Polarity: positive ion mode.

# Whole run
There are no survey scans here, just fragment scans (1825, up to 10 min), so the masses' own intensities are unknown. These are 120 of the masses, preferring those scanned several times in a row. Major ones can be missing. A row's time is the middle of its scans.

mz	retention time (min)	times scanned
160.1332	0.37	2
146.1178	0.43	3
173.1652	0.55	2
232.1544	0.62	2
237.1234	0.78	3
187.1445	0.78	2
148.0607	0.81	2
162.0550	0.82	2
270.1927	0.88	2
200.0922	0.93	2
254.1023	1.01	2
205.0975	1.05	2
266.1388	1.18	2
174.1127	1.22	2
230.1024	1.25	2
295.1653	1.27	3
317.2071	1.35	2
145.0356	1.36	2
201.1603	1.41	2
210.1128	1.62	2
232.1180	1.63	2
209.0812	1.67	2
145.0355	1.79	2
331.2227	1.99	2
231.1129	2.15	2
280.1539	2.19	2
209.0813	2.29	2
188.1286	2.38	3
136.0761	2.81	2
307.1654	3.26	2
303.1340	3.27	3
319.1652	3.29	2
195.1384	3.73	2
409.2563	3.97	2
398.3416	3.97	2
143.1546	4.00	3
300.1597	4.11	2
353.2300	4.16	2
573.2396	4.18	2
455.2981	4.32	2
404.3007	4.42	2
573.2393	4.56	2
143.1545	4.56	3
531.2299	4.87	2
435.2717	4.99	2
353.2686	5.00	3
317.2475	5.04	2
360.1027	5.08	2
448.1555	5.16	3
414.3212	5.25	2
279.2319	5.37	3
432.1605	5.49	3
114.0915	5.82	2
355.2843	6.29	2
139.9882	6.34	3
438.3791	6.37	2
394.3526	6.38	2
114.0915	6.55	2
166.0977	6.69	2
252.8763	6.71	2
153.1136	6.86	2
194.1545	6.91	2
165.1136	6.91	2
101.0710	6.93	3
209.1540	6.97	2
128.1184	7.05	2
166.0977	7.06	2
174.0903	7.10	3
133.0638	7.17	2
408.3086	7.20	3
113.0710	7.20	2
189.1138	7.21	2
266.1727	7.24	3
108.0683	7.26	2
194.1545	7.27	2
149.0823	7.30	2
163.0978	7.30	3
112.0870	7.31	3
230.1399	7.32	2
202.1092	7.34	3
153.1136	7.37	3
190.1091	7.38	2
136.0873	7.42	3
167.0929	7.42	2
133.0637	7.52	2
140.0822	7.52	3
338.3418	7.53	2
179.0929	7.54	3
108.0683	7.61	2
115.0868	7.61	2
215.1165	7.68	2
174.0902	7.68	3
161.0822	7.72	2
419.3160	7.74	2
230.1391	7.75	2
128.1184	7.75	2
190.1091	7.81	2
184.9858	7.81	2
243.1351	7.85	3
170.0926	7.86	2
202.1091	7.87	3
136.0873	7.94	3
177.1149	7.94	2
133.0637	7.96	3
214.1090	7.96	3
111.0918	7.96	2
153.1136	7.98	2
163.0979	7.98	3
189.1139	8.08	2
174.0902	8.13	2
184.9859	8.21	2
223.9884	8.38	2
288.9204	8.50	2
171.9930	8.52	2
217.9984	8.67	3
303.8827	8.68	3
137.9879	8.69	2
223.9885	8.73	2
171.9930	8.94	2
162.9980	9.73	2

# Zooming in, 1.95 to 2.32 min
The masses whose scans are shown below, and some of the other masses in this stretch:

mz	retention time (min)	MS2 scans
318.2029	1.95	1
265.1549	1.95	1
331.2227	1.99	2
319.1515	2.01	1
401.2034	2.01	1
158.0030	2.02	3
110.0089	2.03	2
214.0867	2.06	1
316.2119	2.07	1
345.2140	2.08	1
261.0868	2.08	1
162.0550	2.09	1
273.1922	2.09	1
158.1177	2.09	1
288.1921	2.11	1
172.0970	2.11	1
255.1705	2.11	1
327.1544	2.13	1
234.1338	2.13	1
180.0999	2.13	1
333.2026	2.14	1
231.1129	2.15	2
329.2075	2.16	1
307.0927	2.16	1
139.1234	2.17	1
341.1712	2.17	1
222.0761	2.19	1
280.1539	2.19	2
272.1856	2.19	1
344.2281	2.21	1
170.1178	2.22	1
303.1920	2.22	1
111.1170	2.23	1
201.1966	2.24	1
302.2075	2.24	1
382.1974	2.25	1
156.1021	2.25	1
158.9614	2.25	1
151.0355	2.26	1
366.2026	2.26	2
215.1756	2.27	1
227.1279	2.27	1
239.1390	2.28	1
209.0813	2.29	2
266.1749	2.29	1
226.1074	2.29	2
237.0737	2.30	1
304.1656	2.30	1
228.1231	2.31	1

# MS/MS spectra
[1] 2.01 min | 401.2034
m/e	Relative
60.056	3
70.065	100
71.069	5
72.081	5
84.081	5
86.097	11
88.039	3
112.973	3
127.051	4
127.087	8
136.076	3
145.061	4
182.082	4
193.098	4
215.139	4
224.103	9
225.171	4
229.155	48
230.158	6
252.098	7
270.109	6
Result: C17H29N4O7+; most likely C17H28N4O7 as [M+H]+. No structure assigned.
Chance of each structure for C17H28N4O7 [M+H]+: 0.09 CCC(C)C(NC(=O)C1CCCN1C(=O)CNC(=O)C(N)CC(=O)O)C(=O)O (in silico) | 0.04 CC(C)CC(NC(=O)C1CCCN1C(=O)CNC(=O)C(N)CC(=O)O)C(=O)O (in silico) | 0.87 none of these
Assigned peaks: 70.065 C4H8N+ | 72.081 C4H10N+ | 84.081 C5H10N+ | 86.097 C5H12N+ | 127.051 C5H7N2O2+ | 127.087 C6H11N2O+ | 145.061 C5H9N2O3+ | 193.098 C10H13N2O2+ | 224.103 C10H14N3O3+ | 229.155 C11H21N2O3+ | 252.098 C11H14N3O4+ | 270.109 C11H16N3O5+

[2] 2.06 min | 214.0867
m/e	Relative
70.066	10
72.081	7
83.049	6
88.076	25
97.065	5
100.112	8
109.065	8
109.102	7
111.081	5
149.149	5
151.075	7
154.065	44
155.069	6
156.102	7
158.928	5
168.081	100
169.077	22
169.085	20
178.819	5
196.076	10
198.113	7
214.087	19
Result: Composition C13H12NO2+; not identified further.
Assigned peaks: 83.049 C5H7O+ | 109.065 C7H9O+ | 154.065 C11H8N+ | 168.081 C12H10N+ | 196.076 C13H10NO+ | 214.087 C13H12NO2+ precursor

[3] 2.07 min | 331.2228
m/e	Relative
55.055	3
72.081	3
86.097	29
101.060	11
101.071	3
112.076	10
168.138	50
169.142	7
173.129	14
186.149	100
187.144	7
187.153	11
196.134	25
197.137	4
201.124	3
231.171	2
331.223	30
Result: C16H31N2O5+; most likely C16H30N2O5 as [M+H]+. No structure assigned.
Assigned peaks: 86.097 C5H12N+ | 101.060 C5H9O2+ | 112.076 C6H10NO+ | 168.138 C10H18NO+ | 173.129 C8H17N2O2+ | 186.149 C10H20NO2+ | 187.144 C9H19N2O2+ | 196.134 C11H18NO2+ | 331.223 C16H31N2O5+ precursor

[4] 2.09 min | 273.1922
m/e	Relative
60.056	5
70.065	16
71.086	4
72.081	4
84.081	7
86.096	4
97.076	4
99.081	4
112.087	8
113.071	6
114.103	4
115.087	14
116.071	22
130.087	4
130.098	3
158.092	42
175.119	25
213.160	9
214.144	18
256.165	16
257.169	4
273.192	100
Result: Formula C12H24N4O3, ion [M+H]+. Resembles Arg-C6:0 (C(=O)(O)C(CCCN=C(N)N)NC(=O)CCCCC) but not peak for peak; possibly an isomer.
Assigned peaks: 70.065 C4H8N+ | 71.086 C5H11+ | 72.081 C4H10N+ | 97.076 C5H9N2+ | 99.081 C6H11O+ | 112.087 C5H10N3+ | 113.071 C5H9N2O+ | 114.103 C5H12N3+ | 115.087 C5H11N2O+ | 116.071 C5H10NO2+ | 130.098 C5H12N3O+ | 158.092 C6H12N3O2+ | 175.119 C6H15N4O2+ | 213.160 C11H21N2O2+ | 214.144 C11H20NO3+ | 256.165 C12H22N3O3+ | 273.192 C12H25N4O3+ precursor

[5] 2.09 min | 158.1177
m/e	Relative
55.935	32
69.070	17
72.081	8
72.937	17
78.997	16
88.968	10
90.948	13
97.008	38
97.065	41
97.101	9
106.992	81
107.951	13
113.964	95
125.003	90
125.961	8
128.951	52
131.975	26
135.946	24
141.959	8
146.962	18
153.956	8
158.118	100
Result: Composition C8H16NO2+; not identified further. Much of the strong signal is not assigned to this ion.

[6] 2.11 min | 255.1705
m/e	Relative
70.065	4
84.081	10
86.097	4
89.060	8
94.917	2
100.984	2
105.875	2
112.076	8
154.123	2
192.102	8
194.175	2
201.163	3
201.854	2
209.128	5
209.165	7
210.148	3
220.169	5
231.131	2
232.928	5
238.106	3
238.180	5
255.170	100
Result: C13H23N2O3+; most likely C13H22N2O3 as [M+H]+. No structure assigned.
Assigned peaks: 70.065 C4H8N+ | 84.081 C5H10N+ | 86.097 C5H12N+ | 112.076 C6H10NO+ | 154.123 C9H16NO+ | 192.102 C11H14NO2+ | 209.128 C11H17N2O2+ | 209.165 C12H21N2O+ | 210.148 C12H20NO2+ | 255.170 C13H23N2O3+ precursor

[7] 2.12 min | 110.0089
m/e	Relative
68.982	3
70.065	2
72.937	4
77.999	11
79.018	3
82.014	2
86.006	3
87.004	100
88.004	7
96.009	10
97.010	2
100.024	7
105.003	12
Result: Reads as magnesium adduct ion (MgC3H4NO2+).

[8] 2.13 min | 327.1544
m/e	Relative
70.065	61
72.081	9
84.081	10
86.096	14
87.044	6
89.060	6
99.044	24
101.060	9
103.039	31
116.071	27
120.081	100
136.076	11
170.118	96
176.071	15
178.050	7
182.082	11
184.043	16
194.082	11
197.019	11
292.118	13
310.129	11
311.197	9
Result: Precursor loses H2O + NH3 to 292.118. Tentative formulas, best first: C15H23N2O6+ 0.80. Top candidate: [M+H]+ of C15H22N2O6. If C15H23N2O6+: assigned product ions: 310.129 C15H20NO6+, 292.118 C15H18NO5+, 197.019 C7H5N2O5+, 194.082 C10H12NO3+, 182.082 C9H12NO3+, 178.050 C9H8NO3+, 176.071 C10H10NO2+, 170.118 C9H16NO2+, 136.076 C8H10NO+, 120.081 C8H10N+, 116.071 C5H10NO2+, 103.039 C4H7O3+, 101.060 C5H9O2+, 99.044 C5H7O2+, 89.060 C4H9O2+, 87.044 C4H7O2+, 86.096 C5H12N+, 84.081 C5H10N+, 72.081 C4H10N+, 70.065 C4H8N+. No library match.

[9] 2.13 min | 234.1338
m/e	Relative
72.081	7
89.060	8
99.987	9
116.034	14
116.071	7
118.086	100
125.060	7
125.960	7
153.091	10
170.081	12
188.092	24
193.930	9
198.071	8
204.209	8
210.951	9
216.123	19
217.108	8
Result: C10H20NO5+; most likely C10H19NO5 as [M+H]+. No structure assigned. Likely class: Carboxylic acids and derivatives.
Chance of each structure for C10H19NO5 [M+H]+: 0.07 CC(C)C(NC(=O)C(O)C(C)(C)O)C(=O)O (in silico) | 0.03 CC(C)C(NC(=O)C(O)C(C)CO)C(=O)O (in silico) | 0.90 none of these
Assigned peaks: 72.081 C4H10N+ | 89.060 C4H9O2+ | 116.034 C4H6NO3+ | 116.071 C5H10NO2+ | 118.086 C5H12NO2+ | 125.060 C7H9O2+ | 153.091 C9H13O2+ | 170.081 C8H12NO3+ | 188.092 C8H14NO4+ | 216.123 C10H18NO4+ | 217.108 C10H17O5+

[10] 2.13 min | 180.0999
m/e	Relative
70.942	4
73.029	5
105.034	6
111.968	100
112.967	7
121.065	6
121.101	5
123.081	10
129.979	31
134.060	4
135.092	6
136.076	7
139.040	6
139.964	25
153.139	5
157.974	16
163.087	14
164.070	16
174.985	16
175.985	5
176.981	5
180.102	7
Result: Composition C8H15NNaO2+; not identified further. Another ion of the same compound would help confirm this. Much of the strong signal is not assigned to this ion.

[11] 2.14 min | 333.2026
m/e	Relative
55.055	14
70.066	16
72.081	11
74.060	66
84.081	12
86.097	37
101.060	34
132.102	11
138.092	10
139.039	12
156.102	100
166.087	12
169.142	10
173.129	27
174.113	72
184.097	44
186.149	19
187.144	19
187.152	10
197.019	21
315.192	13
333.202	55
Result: C15H29N2O6+; most likely C15H28N2O6 as [M+H]+. No structure assigned.
Assigned peaks: 55.055 C4H7+ | 70.066 C4H8N+ | 72.081 C4H10N+ | 74.060 C3H8NO+ | 84.081 C5H10N+ | 86.097 C5H12N+ | 101.060 C5H9O2+ | 132.102 C6H14NO2+ | 138.092 C8H12NO+ | 139.039 C7H7O3+ | 156.102 C8H14NO2+ | 166.087 C9H12NO2+ | 173.129 C8H17N2O2+ | 174.113 C8H16NO3+ | 184.097 C9H14NO3+ | 186.149 C10H20NO2+ | 187.144 C9H19N2O2+ | 315.192 C15H27N2O5+ | 333.202 C15H29N2O6+ precursor

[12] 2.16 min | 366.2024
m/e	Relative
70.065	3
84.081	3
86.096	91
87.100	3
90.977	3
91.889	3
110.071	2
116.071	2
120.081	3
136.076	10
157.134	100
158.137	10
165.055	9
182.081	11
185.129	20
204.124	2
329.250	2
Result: C18H28N3O5+; most likely C18H27N3O5 as [M+H]+. No structure assigned.
Chance of each structure for C18H27N3O5 [M+H]+: 0.17 Ile-Ala-Tyr, CCC(C)C(N)C(=O)NC(C)C(=O)NC(Cc1ccc(O)cc1)C(=O)O | 0.10 Ala-Ile-Tyr, CCC(C)C(NC(=O)C(C)N)C(=O)NC(Cc1ccc(O)cc1)C(=O)O | 0.06 Leu-Ala-Tyr, CC(C)CC(N)C(=O)NC(C)C(=O)NC(Cc1ccc(O)cc1)C(=O)O | 0.67 none of these
Assigned peaks: 86.096 C5H12N+ | 136.076 C8H10NO+ | 157.134 C8H17N2O+ | 165.055 C9H9O3+ | 182.081 C9H12NO3+ | 185.129 C9H17N2O2+

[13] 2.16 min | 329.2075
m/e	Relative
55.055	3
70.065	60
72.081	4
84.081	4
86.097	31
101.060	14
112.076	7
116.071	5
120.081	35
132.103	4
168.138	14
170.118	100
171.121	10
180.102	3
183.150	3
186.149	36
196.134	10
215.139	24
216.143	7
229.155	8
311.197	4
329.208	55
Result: C16H29N2O5+; most likely C16H28N2O5 as [M+H]+. No structure assigned.
Assigned peaks: 70.065 C4H8N+ | 86.097 C5H12N+ | 101.060 C5H9O2+ | 112.076 C6H10NO+ | 116.071 C5H10NO2+ | 120.081 C8H10N+ | 168.138 C10H18NO+ | 170.118 C9H16NO2+ | 186.149 C10H20NO2+ | 196.134 C11H18NO2+ | 215.139 C10H19N2O3+ | 229.155 C11H21N2O3+ | 329.208 C16H29N2O5+ precursor

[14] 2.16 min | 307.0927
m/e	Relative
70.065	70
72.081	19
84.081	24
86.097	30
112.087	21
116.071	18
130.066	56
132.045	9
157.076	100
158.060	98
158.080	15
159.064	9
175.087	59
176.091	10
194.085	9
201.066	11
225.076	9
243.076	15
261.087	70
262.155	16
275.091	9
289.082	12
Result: C14H15N2O6+; most likely C14H14N2O6 as [M+H]+. No structure assigned.
Assigned peaks: 70.065 C4H8N+ | 72.081 C4H10N+ | 84.081 C5H10N+ | 116.071 C5H10NO2+ | 130.066 C9H8N+ | 132.045 C8H6NO+ | 157.076 C10H9N2+ | 158.060 C10H8NO+ | 175.087 C10H11N2O+ | 201.066 C11H9N2O2+ | 225.076 C11H13O5+ | 243.076 C13H11N2O3+ | 261.087 C13H13N2O4+ | 289.082 C14H13N2O5+

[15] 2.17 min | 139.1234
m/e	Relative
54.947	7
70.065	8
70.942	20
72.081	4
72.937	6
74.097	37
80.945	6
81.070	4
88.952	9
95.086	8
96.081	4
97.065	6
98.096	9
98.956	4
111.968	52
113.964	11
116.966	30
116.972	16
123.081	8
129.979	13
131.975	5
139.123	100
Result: Best ion formula, uncertain: C8H15N2+. This spectrum alone may not be enough to confirm it.

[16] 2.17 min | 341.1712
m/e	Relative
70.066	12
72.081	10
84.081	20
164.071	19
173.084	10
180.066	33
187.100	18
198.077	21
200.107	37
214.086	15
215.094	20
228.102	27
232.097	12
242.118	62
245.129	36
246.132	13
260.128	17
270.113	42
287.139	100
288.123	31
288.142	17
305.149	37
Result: C16H25N2O6+; most likely C16H24N2O6 as [M+H]+. No structure assigned.
Assigned peaks: 70.066 C4H8N+ | 72.081 C4H10N+ | 84.081 C5H10N+ | 164.071 C9H10NO2+ | 180.066 C9H10NO3+ | 187.100 C12H13NO+• | 198.077 C9H12NO4+ | 200.107 C13H14NO+ | 214.086 C13H12NO2+ | 215.094 C13H13NO2+• | 228.102 C14H14NO2+ | 232.097 C13H14NO3+ | 242.118 C15H16NO2+ | 245.129 C14H17N2O2+ | 260.128 C15H18NO3+ | 270.113 C16H16NO3+ | 287.139 C16H19N2O3+ | 288.123 C16H18NO4+ | 305.149 C16H21N2O4+

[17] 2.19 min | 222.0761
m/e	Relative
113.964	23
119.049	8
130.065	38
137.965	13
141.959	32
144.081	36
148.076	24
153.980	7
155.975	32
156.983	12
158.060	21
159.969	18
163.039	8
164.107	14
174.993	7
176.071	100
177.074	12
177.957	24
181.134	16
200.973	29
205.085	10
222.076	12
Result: C11H12NO4+; most likely C11H11NO4 as [M+H]+. No structure assigned.

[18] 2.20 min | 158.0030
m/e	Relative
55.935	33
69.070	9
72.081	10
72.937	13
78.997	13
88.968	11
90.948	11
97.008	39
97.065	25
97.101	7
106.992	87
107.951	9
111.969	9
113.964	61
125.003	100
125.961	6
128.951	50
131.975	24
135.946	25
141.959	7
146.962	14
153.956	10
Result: Reads as iron adduct ion (FeC5H10O2+). A better scan would help confirm this.

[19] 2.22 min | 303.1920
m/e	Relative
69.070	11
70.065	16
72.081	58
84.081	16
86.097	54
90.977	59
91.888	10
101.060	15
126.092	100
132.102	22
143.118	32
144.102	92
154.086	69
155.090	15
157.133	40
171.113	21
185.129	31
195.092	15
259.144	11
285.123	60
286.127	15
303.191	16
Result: C14H27N2O5+; most likely C14H26N2O5 as [M+H]+. No structure assigned.
Assigned peaks: 69.070 C5H9+ | 70.065 C4H8N+ | 72.081 C4H10N+ | 84.081 C5H10N+ | 86.097 C5H12N+ | 101.060 C5H9O2+ | 126.092 C7H12NO+ | 132.102 C6H14NO2+ | 143.118 C7H15N2O+ | 144.102 C7H14NO2+ | 154.086 C8H12NO2+ | 157.133 C8H17N2O+ | 171.113 C8H15N2O2+ | 185.129 C9H17N2O2+ | 303.191 C14H27N2O5+ precursor

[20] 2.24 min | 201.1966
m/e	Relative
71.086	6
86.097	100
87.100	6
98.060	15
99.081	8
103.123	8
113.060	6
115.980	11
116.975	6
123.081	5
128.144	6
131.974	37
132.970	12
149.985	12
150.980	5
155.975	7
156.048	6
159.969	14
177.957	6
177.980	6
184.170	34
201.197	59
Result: C11H25N2O+; most likely C11H24N2O as [M+H]+. No structure assigned.
Chance of each structure for C11H24N2O [M+H]+: 0.12 N-(5-aminopentyl)-4-methylpentanamide, CC(C)CCC(=O)NCCCCCN (in silico) | 0.05 N-(5-aminopentyl)hexanamide, CCCCCC(=O)NCCCCCN (in silico) | 0.83 none of these
Assigned peaks: 71.086 C5H11+ | 86.097 C5H12N+ | 98.060 C5H8NO+ | 99.081 C6H11O+ | 103.123 C5H15N2+ | 128.144 C8H18N+ | 184.170 C11H22NO+ | 201.197 C11H25N2O+ precursor

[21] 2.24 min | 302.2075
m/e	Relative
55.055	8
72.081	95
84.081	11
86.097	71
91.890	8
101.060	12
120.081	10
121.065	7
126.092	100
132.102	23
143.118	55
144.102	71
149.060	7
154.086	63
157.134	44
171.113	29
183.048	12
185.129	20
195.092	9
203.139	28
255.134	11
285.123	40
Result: C14H28N3O4+; most likely C14H27N3O4 as [M+H]+. No structure assigned. A better scan would help confirm this.
Assigned peaks: 55.055 C4H7+ | 72.081 C4H10N+ | 84.081 C5H10N+ | 86.097 C5H12N+ | 101.060 C5H9O2+ | 120.081 C8H10N+ | 121.065 C8H9O+ | 126.092 C7H12NO+ | 132.102 C6H14NO2+ | 143.118 C7H15N2O+ | 144.102 C7H14NO2+ | 149.060 C9H9O2+ | 154.086 C8H12NO2+ | 157.134 C8H17N2O+ | 171.113 C8H15N2O2+ | 185.129 C9H17N2O2+ | 203.139 C9H19N2O3+

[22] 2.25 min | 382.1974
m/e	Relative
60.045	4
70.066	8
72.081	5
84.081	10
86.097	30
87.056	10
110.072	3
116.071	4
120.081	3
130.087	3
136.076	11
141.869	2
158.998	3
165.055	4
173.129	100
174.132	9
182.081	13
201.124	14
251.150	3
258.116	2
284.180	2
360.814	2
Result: C18H28N3O6+; most likely C18H27N3O6 as [M+H]+. No structure assigned.
Assigned peaks: 60.045 C2H6NO+ | 70.066 C4H8N+ | 72.081 C4H10N+ | 84.081 C5H10N+ | 86.097 C5H12N+ | 87.056 C3H7N2O+ | 136.076 C8H10NO+ | 165.055 C9H9O3+ | 173.129 C8H17N2O2+ | 182.081 C9H12NO3+ | 201.124 C9H17N2O3+

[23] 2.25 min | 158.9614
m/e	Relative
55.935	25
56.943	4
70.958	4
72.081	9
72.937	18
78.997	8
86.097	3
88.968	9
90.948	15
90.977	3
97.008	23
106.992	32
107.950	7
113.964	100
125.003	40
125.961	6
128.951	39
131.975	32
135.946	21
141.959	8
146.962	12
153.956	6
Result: Likely salt cluster ion.

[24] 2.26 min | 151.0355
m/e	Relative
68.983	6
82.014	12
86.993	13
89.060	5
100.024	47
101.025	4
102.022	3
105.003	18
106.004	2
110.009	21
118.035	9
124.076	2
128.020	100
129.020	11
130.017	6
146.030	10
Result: Reads as magnesium adduct ion (MgC5H7N2O2+).

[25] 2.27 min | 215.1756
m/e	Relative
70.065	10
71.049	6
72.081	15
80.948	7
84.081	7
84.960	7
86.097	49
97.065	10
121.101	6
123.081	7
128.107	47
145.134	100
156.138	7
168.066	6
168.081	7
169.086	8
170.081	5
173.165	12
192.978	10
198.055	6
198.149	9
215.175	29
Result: Composition C11H23N2O2+; not identified further.
Assigned peaks: 70.065 C4H8N+ | 71.049 C4H7O+ | 72.081 C4H10N+ | 84.081 C5H10N+ | 86.097 C5H12N+ | 97.065 C6H9O+ | 121.101 C9H13+ | 123.081 C8H11O+ | 128.107 C7H14NO+ | 145.134 C7H17N2O+ | 156.138 C9H18NO+ | 173.165 C9H21N2O+ | 198.149 C11H20NO2+ | 215.175 C11H23N2O2+ precursor

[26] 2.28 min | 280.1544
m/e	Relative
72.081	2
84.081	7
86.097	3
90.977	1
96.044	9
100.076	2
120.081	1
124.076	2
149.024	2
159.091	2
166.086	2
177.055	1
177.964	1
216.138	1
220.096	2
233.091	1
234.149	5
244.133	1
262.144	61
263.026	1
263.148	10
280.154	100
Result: Composition C15H22NO4+; not identified further.
Assigned peaks: 84.081 C5H10N+ | 86.097 C5H12N+ | 96.044 C5H6NO+ | 234.149 C14H20NO2+ | 262.144 C15H20NO3+ | 280.154 C15H22NO4+ precursor

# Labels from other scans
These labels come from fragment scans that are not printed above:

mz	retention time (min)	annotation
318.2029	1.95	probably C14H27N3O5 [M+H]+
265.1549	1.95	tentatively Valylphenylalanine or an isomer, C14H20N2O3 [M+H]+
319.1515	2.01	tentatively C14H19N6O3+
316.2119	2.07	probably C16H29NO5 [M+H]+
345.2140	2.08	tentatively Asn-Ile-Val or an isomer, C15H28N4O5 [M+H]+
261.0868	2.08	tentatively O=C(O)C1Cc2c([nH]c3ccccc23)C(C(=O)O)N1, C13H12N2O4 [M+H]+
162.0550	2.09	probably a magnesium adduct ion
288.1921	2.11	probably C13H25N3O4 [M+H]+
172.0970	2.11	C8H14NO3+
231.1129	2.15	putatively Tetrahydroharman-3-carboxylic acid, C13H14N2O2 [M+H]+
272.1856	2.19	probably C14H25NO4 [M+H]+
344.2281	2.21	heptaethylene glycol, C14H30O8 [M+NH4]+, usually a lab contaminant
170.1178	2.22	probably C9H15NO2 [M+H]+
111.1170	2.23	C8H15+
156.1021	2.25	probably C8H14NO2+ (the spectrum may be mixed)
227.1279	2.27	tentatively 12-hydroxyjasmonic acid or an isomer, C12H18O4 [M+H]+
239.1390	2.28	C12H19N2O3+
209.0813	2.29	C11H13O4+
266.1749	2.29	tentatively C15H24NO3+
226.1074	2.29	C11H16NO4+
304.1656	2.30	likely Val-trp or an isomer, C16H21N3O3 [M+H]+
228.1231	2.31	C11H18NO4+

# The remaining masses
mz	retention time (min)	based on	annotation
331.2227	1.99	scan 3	probably C16H30N2O5 [M+H]+
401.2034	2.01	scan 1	probably C17H28N4O7 [M+H]+
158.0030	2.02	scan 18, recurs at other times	probably an iron adduct ion (perhaps background, or a peak's tail)
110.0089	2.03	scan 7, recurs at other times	probably a magnesium adduct ion (perhaps background, or a peak's tail)
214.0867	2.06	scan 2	C13H12NO2+
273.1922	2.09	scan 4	tentatively Arg-C6:0 or an isomer, C12H24N4O3 [M+H]+
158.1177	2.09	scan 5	probably C8H16NO2+ (the spectrum may be mixed)
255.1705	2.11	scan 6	probably C13H22N2O3 [M+H]+
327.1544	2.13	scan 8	unassigned
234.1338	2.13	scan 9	probably C10H19NO5 [M+H]+
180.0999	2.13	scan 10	probably C8H15NNaO2+ (the spectrum may be mixed)
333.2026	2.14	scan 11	probably C15H28N2O6 [M+H]+
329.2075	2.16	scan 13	probably C16H28N2O5 [M+H]+
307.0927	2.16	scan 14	probably C14H14N2O6 [M+H]+
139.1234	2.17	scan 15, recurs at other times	tentatively C8H15N2+ (perhaps background, or a peak's tail)
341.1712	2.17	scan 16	probably C16H24N2O6 [M+H]+
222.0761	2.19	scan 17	probably C11H11NO4 [M+H]+
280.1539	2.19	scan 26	C15H22NO4+
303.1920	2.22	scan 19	probably C14H26N2O5 [M+H]+
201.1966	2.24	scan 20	probably C11H24N2O [M+H]+
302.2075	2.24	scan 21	probably C14H27N3O4 [M+H]+
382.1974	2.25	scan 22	probably C18H27N3O6 [M+H]+
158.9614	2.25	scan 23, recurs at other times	probably a salt cluster ion (perhaps background, or a peak's tail)
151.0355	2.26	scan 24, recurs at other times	probably a magnesium adduct ion (perhaps background, or a peak's tail)
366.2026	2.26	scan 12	probably C18H27N3O5 [M+H]+
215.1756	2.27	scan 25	C11H23N2O2+
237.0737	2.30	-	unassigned